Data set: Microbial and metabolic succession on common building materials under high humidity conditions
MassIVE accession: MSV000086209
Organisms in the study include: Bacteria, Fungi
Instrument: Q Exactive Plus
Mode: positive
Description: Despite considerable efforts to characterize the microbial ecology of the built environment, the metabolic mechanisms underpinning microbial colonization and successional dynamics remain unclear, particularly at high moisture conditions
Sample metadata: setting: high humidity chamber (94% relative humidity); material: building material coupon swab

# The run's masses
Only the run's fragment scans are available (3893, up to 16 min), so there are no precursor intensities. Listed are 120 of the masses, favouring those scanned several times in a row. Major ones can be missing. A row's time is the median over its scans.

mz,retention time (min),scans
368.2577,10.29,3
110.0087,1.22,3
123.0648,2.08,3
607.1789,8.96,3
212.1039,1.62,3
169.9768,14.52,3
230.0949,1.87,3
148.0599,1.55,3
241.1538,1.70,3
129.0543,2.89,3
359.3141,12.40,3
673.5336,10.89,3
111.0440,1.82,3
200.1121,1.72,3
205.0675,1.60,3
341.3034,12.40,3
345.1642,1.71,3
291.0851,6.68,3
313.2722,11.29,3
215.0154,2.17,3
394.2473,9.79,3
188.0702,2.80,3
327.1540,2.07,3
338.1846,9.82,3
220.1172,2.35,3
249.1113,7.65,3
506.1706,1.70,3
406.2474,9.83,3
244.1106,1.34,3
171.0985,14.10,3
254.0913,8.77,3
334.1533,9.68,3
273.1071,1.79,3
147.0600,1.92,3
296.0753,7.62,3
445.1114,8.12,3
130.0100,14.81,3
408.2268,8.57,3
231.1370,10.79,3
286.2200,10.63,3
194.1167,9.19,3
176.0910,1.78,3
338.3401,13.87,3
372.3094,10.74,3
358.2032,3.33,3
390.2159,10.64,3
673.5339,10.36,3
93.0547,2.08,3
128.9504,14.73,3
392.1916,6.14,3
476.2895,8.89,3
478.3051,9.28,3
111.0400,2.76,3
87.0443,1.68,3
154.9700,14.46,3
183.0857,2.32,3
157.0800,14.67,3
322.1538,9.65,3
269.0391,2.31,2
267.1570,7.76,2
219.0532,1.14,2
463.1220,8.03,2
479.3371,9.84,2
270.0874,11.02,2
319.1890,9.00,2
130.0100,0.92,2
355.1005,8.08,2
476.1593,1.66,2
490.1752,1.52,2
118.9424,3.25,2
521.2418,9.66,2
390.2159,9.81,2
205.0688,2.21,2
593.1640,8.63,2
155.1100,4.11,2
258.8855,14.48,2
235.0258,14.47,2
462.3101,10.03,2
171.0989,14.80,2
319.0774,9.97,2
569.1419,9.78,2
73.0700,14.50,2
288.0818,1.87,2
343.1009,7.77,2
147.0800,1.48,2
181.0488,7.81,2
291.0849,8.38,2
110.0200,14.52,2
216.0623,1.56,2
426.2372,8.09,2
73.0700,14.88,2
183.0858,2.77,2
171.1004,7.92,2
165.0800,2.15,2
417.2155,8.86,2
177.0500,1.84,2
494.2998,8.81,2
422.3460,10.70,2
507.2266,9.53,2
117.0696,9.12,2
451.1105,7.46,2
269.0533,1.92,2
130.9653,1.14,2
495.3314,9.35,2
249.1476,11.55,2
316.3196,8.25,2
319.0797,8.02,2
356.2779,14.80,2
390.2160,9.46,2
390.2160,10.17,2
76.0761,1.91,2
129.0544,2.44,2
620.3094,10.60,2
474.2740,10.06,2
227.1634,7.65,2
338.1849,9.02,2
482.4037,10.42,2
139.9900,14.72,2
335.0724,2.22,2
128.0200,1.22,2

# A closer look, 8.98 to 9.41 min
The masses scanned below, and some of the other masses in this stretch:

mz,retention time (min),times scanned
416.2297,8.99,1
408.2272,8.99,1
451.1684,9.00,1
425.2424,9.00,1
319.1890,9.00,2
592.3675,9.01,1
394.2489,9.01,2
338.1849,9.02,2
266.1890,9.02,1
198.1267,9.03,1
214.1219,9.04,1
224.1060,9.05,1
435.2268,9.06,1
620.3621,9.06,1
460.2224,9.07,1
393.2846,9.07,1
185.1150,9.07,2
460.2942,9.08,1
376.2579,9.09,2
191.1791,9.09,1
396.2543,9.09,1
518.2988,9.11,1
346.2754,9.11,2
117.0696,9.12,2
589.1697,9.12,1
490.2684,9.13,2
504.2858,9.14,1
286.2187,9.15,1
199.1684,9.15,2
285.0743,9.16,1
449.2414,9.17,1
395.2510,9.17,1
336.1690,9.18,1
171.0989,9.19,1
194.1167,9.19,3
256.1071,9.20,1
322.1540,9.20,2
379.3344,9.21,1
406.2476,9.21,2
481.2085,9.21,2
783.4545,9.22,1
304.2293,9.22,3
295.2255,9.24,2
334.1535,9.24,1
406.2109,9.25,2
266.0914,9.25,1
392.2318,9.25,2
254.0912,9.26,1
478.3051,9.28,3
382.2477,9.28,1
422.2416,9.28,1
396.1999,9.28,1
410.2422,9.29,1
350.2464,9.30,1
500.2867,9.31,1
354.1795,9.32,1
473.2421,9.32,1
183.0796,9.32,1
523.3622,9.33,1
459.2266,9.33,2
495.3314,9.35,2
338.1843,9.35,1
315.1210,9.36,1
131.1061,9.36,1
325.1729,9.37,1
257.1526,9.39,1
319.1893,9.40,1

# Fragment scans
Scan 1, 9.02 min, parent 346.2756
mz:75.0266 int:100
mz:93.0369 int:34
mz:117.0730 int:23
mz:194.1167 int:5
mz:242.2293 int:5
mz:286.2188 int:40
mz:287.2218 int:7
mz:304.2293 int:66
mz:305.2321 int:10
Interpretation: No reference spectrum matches. Ranked ion formulas (unconfirmed): C19H40NO2S+ 0.87. The first would be C19H39NO2S as [M+H]+. Under C19H40NO2S+: fragment formulas: 304.2293 C16H34NO2S+, 286.2188 C16H32NOS+, 117.0730 C6H13S+, 93.0369 C3H9OS+, 75.0266 C3H7S+. Mass differences fit C3H6 to 304.2293.

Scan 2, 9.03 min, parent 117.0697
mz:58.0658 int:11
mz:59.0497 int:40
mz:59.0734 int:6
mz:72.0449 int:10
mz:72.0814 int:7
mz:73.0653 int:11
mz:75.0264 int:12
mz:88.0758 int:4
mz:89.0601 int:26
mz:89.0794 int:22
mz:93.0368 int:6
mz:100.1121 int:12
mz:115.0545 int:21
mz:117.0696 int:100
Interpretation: Ion formula C9H9+; adduct and structure open. Possibly formed in the source. Some main peaks are unassigned, so the spectrum may be mixed.

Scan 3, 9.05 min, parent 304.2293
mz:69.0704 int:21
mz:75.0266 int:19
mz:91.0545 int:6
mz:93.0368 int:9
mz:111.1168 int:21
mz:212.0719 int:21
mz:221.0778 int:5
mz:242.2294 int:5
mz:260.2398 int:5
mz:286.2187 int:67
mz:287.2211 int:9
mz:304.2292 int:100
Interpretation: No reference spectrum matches. No formula scored well. Mass differences fit H2O to 286.2187. Small ions: 111.1168 C8H15+, 91.0545 C7H7+, 69.0704 C5H9+.

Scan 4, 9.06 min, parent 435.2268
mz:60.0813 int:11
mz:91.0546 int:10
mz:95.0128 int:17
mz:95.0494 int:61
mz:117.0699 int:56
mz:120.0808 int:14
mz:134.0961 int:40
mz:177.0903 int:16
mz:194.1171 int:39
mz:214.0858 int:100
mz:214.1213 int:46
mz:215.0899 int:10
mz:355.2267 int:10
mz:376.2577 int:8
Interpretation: Ion formula probably C26H31N2O4+. Confidence 0.65.
Peak assignments:
  60.0813 C3H10N+
  91.0546 C7H7+
  95.0128 C5H3O2+
  95.0494 C6H7O+
  117.0699 C9H9+
  120.0808 C8H10N+
  134.0961 C9H12N+
  177.0903 C11H13O2+
  194.1171 C11H16NO2+
  214.0858 C13H12NO2+
  214.1213 C14H16NO+

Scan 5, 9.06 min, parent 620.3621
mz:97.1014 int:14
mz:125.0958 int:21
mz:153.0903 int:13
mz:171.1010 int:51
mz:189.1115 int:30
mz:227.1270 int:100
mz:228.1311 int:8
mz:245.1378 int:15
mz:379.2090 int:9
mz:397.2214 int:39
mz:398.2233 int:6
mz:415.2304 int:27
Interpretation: Ion formula probably C30H54NO12+.
Peak assignments:
  97.1014 C7H13+
  125.0958 C8H13O+
  153.0903 C9H13O2+
  171.1010 C9H15O3+
  189.1115 C9H17O4+
  227.1270 C12H19O4+
  245.1378 C12H21O5+
  397.2214 C21H33O7+
  415.2304 C21H35O8+

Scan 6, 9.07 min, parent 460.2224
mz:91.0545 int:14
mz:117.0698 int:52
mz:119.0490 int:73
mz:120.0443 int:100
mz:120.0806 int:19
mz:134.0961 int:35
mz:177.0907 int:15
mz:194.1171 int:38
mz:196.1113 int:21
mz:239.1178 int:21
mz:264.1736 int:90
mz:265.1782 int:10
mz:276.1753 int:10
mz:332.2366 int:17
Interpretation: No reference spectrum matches. Ranked ion formulas (unconfirmed): C27H30N3O4+ 0.25. Small ions: 134.0961 C9H12N+, 120.0806 C8H10N+, 117.0698 C9H9+, 91.0545 C7H7+.

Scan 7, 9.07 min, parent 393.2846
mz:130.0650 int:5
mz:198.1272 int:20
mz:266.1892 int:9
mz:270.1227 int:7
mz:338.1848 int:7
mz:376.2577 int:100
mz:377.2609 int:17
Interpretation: Ion formula probably C21H37N4O3+. A better scan would help confirm this. Confidence 0.87.
Peak assignments:
  130.0650 C9H8N+
  198.1272 C14H16N+
  266.1892 C19H24N+
  376.2577 C21H34N3O3+

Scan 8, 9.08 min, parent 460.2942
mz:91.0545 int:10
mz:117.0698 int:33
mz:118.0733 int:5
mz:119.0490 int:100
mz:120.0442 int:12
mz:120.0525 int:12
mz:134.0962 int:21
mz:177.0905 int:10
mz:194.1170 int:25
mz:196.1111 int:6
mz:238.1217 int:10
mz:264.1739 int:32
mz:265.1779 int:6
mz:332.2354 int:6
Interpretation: C29H38N3O2+; most likely C29H37N3O2 as [M+H]+. No structure assigned. Confidence 0.79.
Peak assignments:
  91.0545 C7H7+
  117.0698 C9H9+
  119.0490 C8H7O+
  120.0442 C7H6NO+
  134.0962 C9H12N+
  177.0905 C11H13O2+
  194.1170 C11H16NO2+
  196.1111 C14H14N+
  238.1217 C16H16NO+
  264.1739 C19H22N+
  332.2354 C24H30N+

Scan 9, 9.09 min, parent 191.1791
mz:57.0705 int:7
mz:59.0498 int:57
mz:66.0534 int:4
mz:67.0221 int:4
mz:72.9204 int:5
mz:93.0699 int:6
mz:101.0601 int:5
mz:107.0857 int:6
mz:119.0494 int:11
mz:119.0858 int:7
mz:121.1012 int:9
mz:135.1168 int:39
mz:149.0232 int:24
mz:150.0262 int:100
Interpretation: Ion formula probably C14H23+. A better scan would help confirm this. Some main peaks are unassigned, so the spectrum may be mixed.

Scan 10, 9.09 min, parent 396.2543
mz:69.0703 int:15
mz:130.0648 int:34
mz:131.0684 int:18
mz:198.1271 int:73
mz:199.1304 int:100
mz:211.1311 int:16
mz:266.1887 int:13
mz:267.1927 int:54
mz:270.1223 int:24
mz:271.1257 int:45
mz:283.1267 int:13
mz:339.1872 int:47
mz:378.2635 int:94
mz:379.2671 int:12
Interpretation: C24H32N3O2+; most likely C24H31N3O2 as [M+H]+. No structure assigned. What was isolated is the M+2 isotope of that ion. Confidence 0.82.

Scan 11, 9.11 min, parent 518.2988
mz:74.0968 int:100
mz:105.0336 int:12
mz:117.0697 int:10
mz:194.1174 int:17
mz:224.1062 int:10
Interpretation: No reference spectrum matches. Ranked ion formulas (unconfirmed): C31H40N3O4+ 0.14. Small ions: 117.0697 C9H9+, 74.0968 C4H12N+.

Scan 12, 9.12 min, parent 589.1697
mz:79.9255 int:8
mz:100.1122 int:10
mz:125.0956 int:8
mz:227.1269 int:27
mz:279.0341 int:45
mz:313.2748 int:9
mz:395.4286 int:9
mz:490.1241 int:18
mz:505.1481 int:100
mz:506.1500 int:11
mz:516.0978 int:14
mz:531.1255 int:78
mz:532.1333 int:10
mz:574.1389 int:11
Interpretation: Ion formula probably C32H29O11+. Confidence 0.53.
Candidates for C32H28O11 [M+H]+, with the chance of each:
  Aurasperone E, COc1cc(OC)c2c(O)c3c(=O)cc(C)oc3c(-c3c(OC)cc4cc5c(c(O)c4c3OC)C(=O)CC(C)(O)O5)c2c1 (0.16)
  fonsecinone C, COc1cc(OC)c2c(O)c3c(c(-c4c(OC)cc5cc(O)c6c(=O)cc(C)oc6c5c4OC)c2c1)OC(C)(O)CC3=O (0.06)
  fonsecinone B, COc1cc(OC)c2c(O)c3c(c(-c4c(OC)cc5cc6oc(C)cc(=O)c6c(O)c5c4OC)c2c1)OC(C)(O)CC3=O (0.03)
  other (0.75)
Peak assignments:
  125.0956 C8H13O+
  227.1269 C12H19O4+
  279.0341 C9H11O10+
  490.1241 C27H22O9+•
  505.1481 C28H25O9+
  531.1255 C29H23O10+
  532.1333 C29H24O10+•

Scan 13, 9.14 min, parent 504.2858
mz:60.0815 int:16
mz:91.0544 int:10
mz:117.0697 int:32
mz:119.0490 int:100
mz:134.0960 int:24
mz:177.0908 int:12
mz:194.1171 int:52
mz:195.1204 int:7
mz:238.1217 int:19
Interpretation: Ion formula C30H38N3O4+; adduct and structure open. Confidence 0.97.
Peak assignments:
  60.0815 C3H10N+
  91.0544 C7H7+
  117.0697 C9H9+
  119.0490 C8H7O+
  134.0960 C9H12N+
  177.0908 C11H13O2+
  194.1171 C11H16NO2+
  238.1217 C16H16NO+

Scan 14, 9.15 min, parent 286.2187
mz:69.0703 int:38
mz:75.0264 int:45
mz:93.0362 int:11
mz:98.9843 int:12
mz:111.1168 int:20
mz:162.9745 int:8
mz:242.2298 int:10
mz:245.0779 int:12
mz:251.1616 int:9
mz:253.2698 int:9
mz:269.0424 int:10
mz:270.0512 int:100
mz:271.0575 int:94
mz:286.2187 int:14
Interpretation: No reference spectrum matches. No formula scored well. Small ions: 111.1168 C8H15+, 69.0703 C5H9+.

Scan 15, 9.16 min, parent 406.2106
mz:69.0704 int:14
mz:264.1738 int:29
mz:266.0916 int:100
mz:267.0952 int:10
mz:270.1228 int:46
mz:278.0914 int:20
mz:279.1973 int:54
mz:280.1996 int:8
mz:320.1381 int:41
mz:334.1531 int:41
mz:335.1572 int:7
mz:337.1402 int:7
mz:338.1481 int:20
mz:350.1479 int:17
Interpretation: C24H28N3O3+; most likely C24H27N3O3 as [M+H]+. No structure assigned. Confidence 0.97. Likely class: Indoles and derivatives.
Candidates for C24H27N3O3 [M+H]+, with the chance of each:
  C=CC(C)(C)c1[nH]c2ccc(CC3OC3(C)C)cc2c1C=c1[nH]c(=O)c(=C)[nH]c1=O (0.08)
  C=CC(C)(C)c1[nH]c2ccc(CC(O)C(=C)C)cc2c1C=c1[nH]c(=O)c(=C)[nH]c1=O (in silico) (0.04)
  other (0.88)
Peak assignments:
  69.0704 C5H9+
  264.1738 C19H22N+
  266.0916 C15H12N3O2+
  270.1228 C15H16N3O2+
  278.0914 C16H12N3O2+
  279.1973 C20H25N+•
  320.1381 C19H18N3O2+
  334.1531 C20H20N3O2+
  338.1481 C19H20N3O3+
  350.1479 C20H20N3O3+

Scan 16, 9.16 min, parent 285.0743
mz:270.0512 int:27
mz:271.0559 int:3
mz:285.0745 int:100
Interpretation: C16H13O5+; most likely C16H12O5 as [M+H]+. No structure assigned. Confidence 0.78.
Candidates for C16H12O5 [M+H]+, with the chance of each:
  Galangin 3-methyl ether, COc1c(-c2ccccc2)oc2cc(O)cc(O)c2c1=O (0.30)
  wogonin, COc1c(O)cc(O)c2c(=O)cc(-c3ccccc3)oc12 (0.04)
  other (0.66)
Peak assignments:
  270.0512 C15H10O5+•
  285.0745 C16H13O5+ (precursor)

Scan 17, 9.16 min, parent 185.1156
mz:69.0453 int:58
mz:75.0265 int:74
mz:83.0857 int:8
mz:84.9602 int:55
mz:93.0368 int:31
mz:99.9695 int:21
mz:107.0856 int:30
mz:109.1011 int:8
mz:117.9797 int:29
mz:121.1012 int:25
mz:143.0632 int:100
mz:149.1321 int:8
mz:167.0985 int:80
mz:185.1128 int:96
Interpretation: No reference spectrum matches. No formula scored well. Mass differences fit CH2O2 + H2O to 121.1012. Small ions: 121.1012 C9H13+, 109.1011 C8H13+, 107.0856 C8H11+, 83.0857 C6H11+.

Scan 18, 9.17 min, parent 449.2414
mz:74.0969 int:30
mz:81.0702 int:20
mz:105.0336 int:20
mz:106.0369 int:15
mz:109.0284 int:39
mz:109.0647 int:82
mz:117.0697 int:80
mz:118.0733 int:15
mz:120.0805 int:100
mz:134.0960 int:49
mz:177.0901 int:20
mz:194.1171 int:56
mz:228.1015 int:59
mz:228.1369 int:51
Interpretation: C27H33N2O4+; most likely C27H32N2O4 as [M+H]+. No structure assigned. Confidence 0.84. Likely class: Carboxylic acids and derivatives.
Peak assignments:
  74.0969 C4H12N+
  81.0702 C6H9+
  105.0336 C7H5O+
  109.0284 C6H5O2+
  109.0647 C7H9O+
  117.0697 C9H9+
  120.0805 C8H10N+
  134.0960 C9H12N+
  177.0901 C11H13O2+
  194.1171 C11H16NO2+
  228.1015 C14H14NO2+
  228.1369 C15H18NO+

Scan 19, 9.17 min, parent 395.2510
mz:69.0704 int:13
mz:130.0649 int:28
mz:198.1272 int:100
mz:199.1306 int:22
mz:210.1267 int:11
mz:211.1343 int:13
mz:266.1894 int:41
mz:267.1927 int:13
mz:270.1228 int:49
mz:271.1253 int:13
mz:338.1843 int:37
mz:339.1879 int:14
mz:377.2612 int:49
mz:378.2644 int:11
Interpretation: Ion formula C24H32N3O2+; adduct and structure open. What was isolated is the M+1 isotope of that ion. Confidence 0.92.

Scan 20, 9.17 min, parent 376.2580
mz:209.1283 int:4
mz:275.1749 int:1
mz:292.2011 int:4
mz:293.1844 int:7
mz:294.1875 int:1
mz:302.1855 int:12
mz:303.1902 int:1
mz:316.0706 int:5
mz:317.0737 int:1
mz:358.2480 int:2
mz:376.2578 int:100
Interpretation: Tentatively CC(C)(C)C(=O)Nc1cc(NC(=O)C(C)(C)C)cc(NC(=O)C(C)(C)C)c1 (C21H33N3O3, [M+H]+). Confidence 0.53. Likely class: Benzene and substituted derivatives.
Candidates for C21H33N3O3 [M+H]+, with the chance of each:
  CC(C)(C)C(=O)Nc1cc(NC(=O)C(C)(C)C)cc(NC(=O)C(C)(C)C)c1 (0.53)
  CC(C)CC(=O)Nc1cc(NC(=O)C(C)(C)C)cc(NC(=O)C(C)(C)C)c1 (0.04)
  other (0.43)
Peak assignments:
  209.1283 C11H17N2O2+
  275.1749 C16H23N2O2+
  292.2011 C16H26N3O2+
  293.1844 C16H25N2O3+
  302.1855 C17H24N3O2+
  358.2480 C21H32N3O2+
  376.2578 C21H34N3O3+ (precursor)

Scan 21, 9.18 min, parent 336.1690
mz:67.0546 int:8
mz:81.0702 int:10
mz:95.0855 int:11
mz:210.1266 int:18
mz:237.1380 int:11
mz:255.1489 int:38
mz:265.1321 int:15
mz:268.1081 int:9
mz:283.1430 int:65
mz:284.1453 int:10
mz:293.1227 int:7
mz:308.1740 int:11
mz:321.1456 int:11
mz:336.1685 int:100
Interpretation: C20H22N3O2+; most likely C20H21N3O2 as [M+H]+. No structure assigned. A better scan would help confirm this. Confidence 0.70.
Candidates for C20H21N3O2 [M+H]+, with the chance of each:
  C=CC(C)(C)c1[nH]c2ccccc2c1C=c1[nH]c(=O)c(=CC)[nH]c1=O (0.13)
  other (0.87)
Peak assignments:
  67.0546 C5H7+
  81.0702 C6H9+
  95.0855 C7H11+
  210.1266 C15H16N+
  237.1380 C16H17N2+
  255.1489 C16H19N2O+
  265.1321 C17H17N2O+
  268.1081 C15H14N3O2+
  283.1430 C17H19N2O2+
  308.1740 C19H22N3O+
  321.1456 C19H19N3O2+•
  336.1685 C20H22N3O2+ (precursor)

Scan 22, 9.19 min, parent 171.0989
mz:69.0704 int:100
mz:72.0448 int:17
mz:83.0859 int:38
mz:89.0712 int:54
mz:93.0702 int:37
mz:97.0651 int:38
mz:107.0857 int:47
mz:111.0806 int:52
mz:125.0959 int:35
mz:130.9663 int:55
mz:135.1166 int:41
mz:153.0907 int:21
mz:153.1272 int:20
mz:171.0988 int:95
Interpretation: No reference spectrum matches. No formula scored well. Small ions: 97.0651 C6H9O+.

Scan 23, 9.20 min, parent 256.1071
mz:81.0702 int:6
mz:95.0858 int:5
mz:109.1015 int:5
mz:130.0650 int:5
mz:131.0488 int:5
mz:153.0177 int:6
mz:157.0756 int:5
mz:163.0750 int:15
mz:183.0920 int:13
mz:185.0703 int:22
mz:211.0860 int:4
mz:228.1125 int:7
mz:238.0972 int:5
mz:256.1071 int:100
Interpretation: Ion formula C14H14N3O2+; adduct and structure open. Confidence 1.00.
Peak assignments:
  81.0702 C6H9+
  130.0650 C9H8N+
  131.0488 C9H7O+
  157.0756 C10H9N2+
  163.0750 C10H11O2+
  183.0920 C12H11N2+
  185.0703 C11H9N2O+
  211.0860 C13H11N2O+
  228.1125 C13H14N3O+
  238.0972 C14H12N3O+
  256.1071 C14H14N3O2+ (precursor)

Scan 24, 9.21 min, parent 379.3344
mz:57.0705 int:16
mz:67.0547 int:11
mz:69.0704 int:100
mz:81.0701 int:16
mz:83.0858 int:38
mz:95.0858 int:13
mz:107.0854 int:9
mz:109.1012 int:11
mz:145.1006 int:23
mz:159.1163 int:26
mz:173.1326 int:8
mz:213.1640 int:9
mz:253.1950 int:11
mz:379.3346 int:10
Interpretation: Ion formula C28H43+; adduct and structure open. Confidence 1.00. Likely class: Steroids and steroid derivatives.
Candidates, with the chance of each:
  Ergosterol, CC(C)C(C)C=CC(C)C1CCC2C3=CC=C4CC(O)CCC4(C)C3CCC21C as [M+H-H2O]+ (0.26)
  CC(C)C(C)C=CC(C)C1CCC2C3C(O)C=C4CC(O)CCC4(C)C3CCC12C as [M+H-2H2O]+ (0.08)
  CC1=C(C=CC2=CCCC3(C)C2CCC3C(C)C=CC(C)C(C)C)CC(O)CC1 as [M+H-H2O]+ (0.04)
  ergosta-7,22-diene-3beta,6beta-diol, CC(C)C(C)C=CC(C)C1CCC2C3=CC(O)C4CC(O)CCC4(C)C3CCC21C as [M+H-2H2O]+ (0.03)
  other (0.59)
Peak assignments:
  57.0705 C4H9+
  67.0547 C5H7+
  69.0704 C5H9+
  81.0701 C6H9+
  83.0858 C6H11+
  95.0858 C7H11+
  107.0854 C8H11+
  109.1012 C8H13+
  145.1006 C11H13+
  159.1163 C12H15+
  173.1326 C13H17+
  213.1640 C16H21+
  253.1950 C19H25+
  379.3346 C28H43+ (precursor)

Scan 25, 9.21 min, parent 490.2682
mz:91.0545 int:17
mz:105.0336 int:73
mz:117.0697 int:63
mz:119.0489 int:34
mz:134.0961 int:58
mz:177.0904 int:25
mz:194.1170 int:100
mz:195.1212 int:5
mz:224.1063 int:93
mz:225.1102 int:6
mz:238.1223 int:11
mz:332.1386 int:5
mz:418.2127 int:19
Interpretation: C29H36N3O4+; most likely C29H32N2O4 as [M+NH4]+. No structure assigned. Confidence 0.78.
Candidates for C29H32N2O4 [M+NH4]+, with the chance of each:
  CC(=O)OCC(Cc1ccccc1)NC(=O)C(CCCc1ccccc1)NC(=O)c1ccccc1 (in silico) (0.13)
  other (0.87)
Peak assignments:
  91.0545 C7H7+
  105.0336 C7H5O+
  117.0697 C9H9+
  119.0489 C8H7O+
  134.0961 C9H12N+
  177.0904 C11H13O2+
  194.1170 C11H16NO2+
  224.1063 C15H14NO+
  238.1223 C16H16NO+
  332.1386 C20H18N3O2+
  418.2127 C25H28N3O3+

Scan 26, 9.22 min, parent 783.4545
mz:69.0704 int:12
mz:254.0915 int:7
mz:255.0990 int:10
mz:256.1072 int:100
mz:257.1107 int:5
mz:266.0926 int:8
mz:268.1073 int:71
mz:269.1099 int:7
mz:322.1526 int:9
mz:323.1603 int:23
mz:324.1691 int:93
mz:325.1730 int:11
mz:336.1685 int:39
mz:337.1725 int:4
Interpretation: Ion formula C48H59N6O4+; adduct and structure open. Confidence 0.98.
Candidates for C24H29N3O2 [2M+H]+, with the chance of each:
  Neoechinulin D, C=CC(C)(C)c1[nH]c2cc(CC=C(C)C)ccc2c1C=C1N=C(O)C(C)N=C1O (0.18)
  isoechinulin A, C=CC(C)(C)c1[nH]c2ccc(CC=C(C)C)cc2c1C=C1NC(=O)C(C)NC1=O (0.14)
  variecolorin G, C=CC(C)(C)c1[nH]c2c(CC=C(C)C)cccc2c1C=C1N=C(O)C(C)N=C1O (0.03)
  other (0.65)
Peak assignments:
  69.0704 C5H9+
  254.0915 C14H12N3O2+
  255.0990 C12H11N6O+
  256.1072 C14H14N3O2+
  266.0926 C15H12N3O2+
  268.1073 C15H14N3O2+
  323.1603 C17H19N6O+
  324.1691 C19H22N3O2+

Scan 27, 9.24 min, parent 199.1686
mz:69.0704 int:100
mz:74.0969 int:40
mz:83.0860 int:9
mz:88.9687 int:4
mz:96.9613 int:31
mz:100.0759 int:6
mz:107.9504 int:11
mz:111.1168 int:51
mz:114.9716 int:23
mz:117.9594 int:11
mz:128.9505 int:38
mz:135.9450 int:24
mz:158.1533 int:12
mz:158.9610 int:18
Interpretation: Ion formula C12H23O2+; adduct and structure open. A better scan would help confirm this. Some main peaks are unassigned, so the spectrum may be mixed.

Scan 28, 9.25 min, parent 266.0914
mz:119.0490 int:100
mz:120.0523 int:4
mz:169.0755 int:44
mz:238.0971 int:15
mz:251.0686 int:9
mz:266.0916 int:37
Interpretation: Ion formula C15H12N3O2+; adduct and structure open. Confidence 0.96.
Peak assignments:
  119.0490 C8H7O+
  169.0755 C11H9N2+
  238.0971 C14H12N3O+
  266.0916 C15H12N3O2+ (precursor)

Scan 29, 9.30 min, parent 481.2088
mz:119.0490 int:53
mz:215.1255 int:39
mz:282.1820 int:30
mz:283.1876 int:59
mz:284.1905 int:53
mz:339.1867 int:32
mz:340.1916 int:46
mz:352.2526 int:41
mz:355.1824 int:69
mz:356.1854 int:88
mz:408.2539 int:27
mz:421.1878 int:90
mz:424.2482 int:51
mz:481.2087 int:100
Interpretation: Ion formula C28H30N2NaO4+; adduct and structure open. Another ion of the same compound would help confirm this.

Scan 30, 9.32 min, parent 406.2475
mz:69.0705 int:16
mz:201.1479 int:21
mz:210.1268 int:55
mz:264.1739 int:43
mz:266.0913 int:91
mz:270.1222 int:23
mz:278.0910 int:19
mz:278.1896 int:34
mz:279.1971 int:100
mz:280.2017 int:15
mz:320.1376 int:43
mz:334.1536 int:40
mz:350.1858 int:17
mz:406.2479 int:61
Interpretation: Ion formula C25H32N3O2+; adduct and structure open. Possibly formed in the source. Confidence 1.00.
Peak assignments:
  69.0705 C5H9+
  210.1268 C15H16N+
  264.1739 C19H22N+
  266.0913 C15H12N3O2+
  270.1222 C15H16N3O2+
  278.0910 C16H12N3O2+
  278.1896 C20H24N+
  279.1971 C20H25N+•
  320.1376 C19H18N3O2+
  334.1536 C20H20N3O2+
  350.1858 C21H24N3O2+
  406.2479 C25H32N3O2+ (precursor)

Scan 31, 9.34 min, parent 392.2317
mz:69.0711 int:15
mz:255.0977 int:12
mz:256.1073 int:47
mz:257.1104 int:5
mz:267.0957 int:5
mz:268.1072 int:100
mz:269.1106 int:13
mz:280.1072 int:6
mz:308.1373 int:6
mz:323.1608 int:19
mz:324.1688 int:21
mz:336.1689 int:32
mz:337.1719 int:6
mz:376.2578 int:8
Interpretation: C24H30N3O2+; most likely C24H29N3O2 as [M+H]+. No structure assigned. Confidence 0.99.
Candidates for C24H29N3O2 [M+H]+, with the chance of each:
  isoechinulin A, C=CC(C)(C)c1[nH]c2ccc(CC=C(C)C)cc2c1C=C1NC(=O)C(C)NC1=O (0.10)
  Neoechinulin D, C=CC(C)(C)c1[nH]c2cc(CC=C(C)C)ccc2c1C=C1N=C(O)C(C)N=C1O (0.04)
  other (0.86)
Peak assignments:
  256.1073 C14H14N3O2+
  268.1072 C15H14N3O2+
  280.1072 C16H14N3O2+
  308.1373 C18H18N3O2+
  323.1608 C19H21N3O2+•
  324.1688 C19H22N3O2+
  336.1689 C20H22N3O2+

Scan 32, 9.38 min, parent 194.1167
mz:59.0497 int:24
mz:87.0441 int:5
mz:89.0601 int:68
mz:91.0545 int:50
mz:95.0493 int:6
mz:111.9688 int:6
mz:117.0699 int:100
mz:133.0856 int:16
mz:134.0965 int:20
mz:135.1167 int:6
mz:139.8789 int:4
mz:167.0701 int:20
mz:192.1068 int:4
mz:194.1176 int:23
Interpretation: C11H16NO2+; most likely C11H15NO2 as [M+H]+. No structure assigned. Confidence 0.92.
Peak assignments:
  59.0497 C3H7O+
  87.0441 C4H7O2+
  91.0545 C7H7+
  95.0493 C6H7O+
  117.0699 C9H9+
  134.0965 C9H12N+
  135.1167 C10H15+
  194.1176 C11H16NO2+ (precursor)

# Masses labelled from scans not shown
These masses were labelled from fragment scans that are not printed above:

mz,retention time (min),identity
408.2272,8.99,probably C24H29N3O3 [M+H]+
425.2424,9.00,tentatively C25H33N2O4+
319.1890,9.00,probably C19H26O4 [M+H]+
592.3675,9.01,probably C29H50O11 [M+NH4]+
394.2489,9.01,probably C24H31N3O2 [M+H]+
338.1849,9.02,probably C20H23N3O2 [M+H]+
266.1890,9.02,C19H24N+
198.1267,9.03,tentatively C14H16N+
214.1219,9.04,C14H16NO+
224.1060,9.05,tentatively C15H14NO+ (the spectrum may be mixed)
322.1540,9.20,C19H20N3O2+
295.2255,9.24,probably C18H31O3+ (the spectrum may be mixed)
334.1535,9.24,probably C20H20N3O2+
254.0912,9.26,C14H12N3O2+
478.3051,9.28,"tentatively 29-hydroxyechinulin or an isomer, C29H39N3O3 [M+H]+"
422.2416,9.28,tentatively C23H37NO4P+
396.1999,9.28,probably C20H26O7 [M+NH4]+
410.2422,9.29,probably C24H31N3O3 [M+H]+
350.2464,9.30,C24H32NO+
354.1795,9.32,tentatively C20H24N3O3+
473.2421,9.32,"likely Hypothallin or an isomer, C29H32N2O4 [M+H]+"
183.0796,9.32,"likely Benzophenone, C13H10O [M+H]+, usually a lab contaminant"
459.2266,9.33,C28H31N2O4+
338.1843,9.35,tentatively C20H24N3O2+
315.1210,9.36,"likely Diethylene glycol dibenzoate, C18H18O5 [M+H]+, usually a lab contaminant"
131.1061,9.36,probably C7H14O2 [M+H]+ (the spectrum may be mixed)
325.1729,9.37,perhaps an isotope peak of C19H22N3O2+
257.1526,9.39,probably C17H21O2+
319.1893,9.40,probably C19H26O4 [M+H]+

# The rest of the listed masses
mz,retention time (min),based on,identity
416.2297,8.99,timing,probably [M+Na]+ of the molecule that gives 394.2489 (C24H31N3O2)
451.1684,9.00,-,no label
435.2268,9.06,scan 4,tentatively C26H31N2O4+
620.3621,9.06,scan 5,tentatively C30H54NO12+
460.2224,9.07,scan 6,no label
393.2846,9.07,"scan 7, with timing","probably [M+NH4]+ of the molecule that gives 376.2579 (C21H33N3O3), usually a lab contaminant"
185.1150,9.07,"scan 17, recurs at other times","no label (perhaps background, or a peak's tail)"
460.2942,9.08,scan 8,probably C29H37N3O2 [M+H]+
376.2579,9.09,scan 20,"tentatively CC(C)(C)C(=O)Nc1cc(NC(=O)C(C)(C)C)cc(NC(=O)C(C)(C)C)c1, C21H33N3O3 [M+H]+, usually a lab contaminant"
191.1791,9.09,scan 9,tentatively C14H23+ (the spectrum may be mixed)
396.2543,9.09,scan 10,perhaps an isotope peak of C24H32N3O2+
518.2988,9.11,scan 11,no label
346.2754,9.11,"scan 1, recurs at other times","no label (perhaps background, or a peak's tail)"
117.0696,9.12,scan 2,probably C9H9+ (the spectrum may be mixed)
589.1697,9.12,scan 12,tentatively C32H29O11+
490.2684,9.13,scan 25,probably C29H32N2O4 [M+NH4]+
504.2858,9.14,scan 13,C30H38N3O4+
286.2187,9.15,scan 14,no label
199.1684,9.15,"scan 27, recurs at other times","probably C12H23O2+ (the spectrum may be mixed) (perhaps background, or a peak's tail)"
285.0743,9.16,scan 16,probably C16H12O5 [M+H]+
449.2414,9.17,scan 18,probably C27H32N2O4 [M+H]+
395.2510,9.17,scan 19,perhaps an isotope peak of C24H32N3O2+
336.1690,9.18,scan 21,probably C20H21N3O2 [M+H]+
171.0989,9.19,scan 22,no label
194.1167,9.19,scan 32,probably C11H15NO2 [M+H]+
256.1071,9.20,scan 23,C14H14N3O2+
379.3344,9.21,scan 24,C28H43+
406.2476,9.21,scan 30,C25H32N3O2+
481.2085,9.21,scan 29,probably C28H30N2NaO4+
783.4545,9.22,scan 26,C48H59N6O4+
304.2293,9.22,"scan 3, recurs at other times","no label (perhaps background, or a peak's tail)"
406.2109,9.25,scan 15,probably C24H27N3O3 [M+H]+
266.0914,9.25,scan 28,C15H12N3O2+
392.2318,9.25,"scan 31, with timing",probably [M+H-H2O]+ of the molecule that gives 410.2422 (C24H31N3O3)
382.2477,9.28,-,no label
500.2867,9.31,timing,probably [M+Na]+ of the molecule that gives 478.3051 (tentatively 29-hydroxyechinulin or an isomer)
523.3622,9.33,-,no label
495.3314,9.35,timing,probably [M+NH4]+ of the molecule that gives 478.3051 (tentatively 29-hydroxyechinulin or an isomer)

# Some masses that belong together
- At 9.01 min, 2 masses probably come from one molecule, C24H31N3O2: 394.2489 [M+H]+ and 416.2297 [M+Na]+.
- At 9.09 min, 2 masses probably come from one molecule, tentatively CC(C)(C)C(=O)Nc1cc(NC(=O)C(C)(C)C)cc(NC(=O)C(C)(C)C)c1 (C21H33N3O3), usually a lab contaminant: 376.2579 [M+H]+ and 393.2846 [M+NH4]+.
- At 9.28 min, 3 masses probably come from one molecule, tentatively 29-hydroxyechinulin or an isomer (C29H39N3O3): 478.3051 [M+H]+, 500.2867 [M+Na]+ and 495.3314 [M+NH4]+.
- At 9.29 min, 2 masses probably come from one molecule, C24H31N3O3: 410.2422 [M+H]+ and 392.2318 [M+H-H2O]+.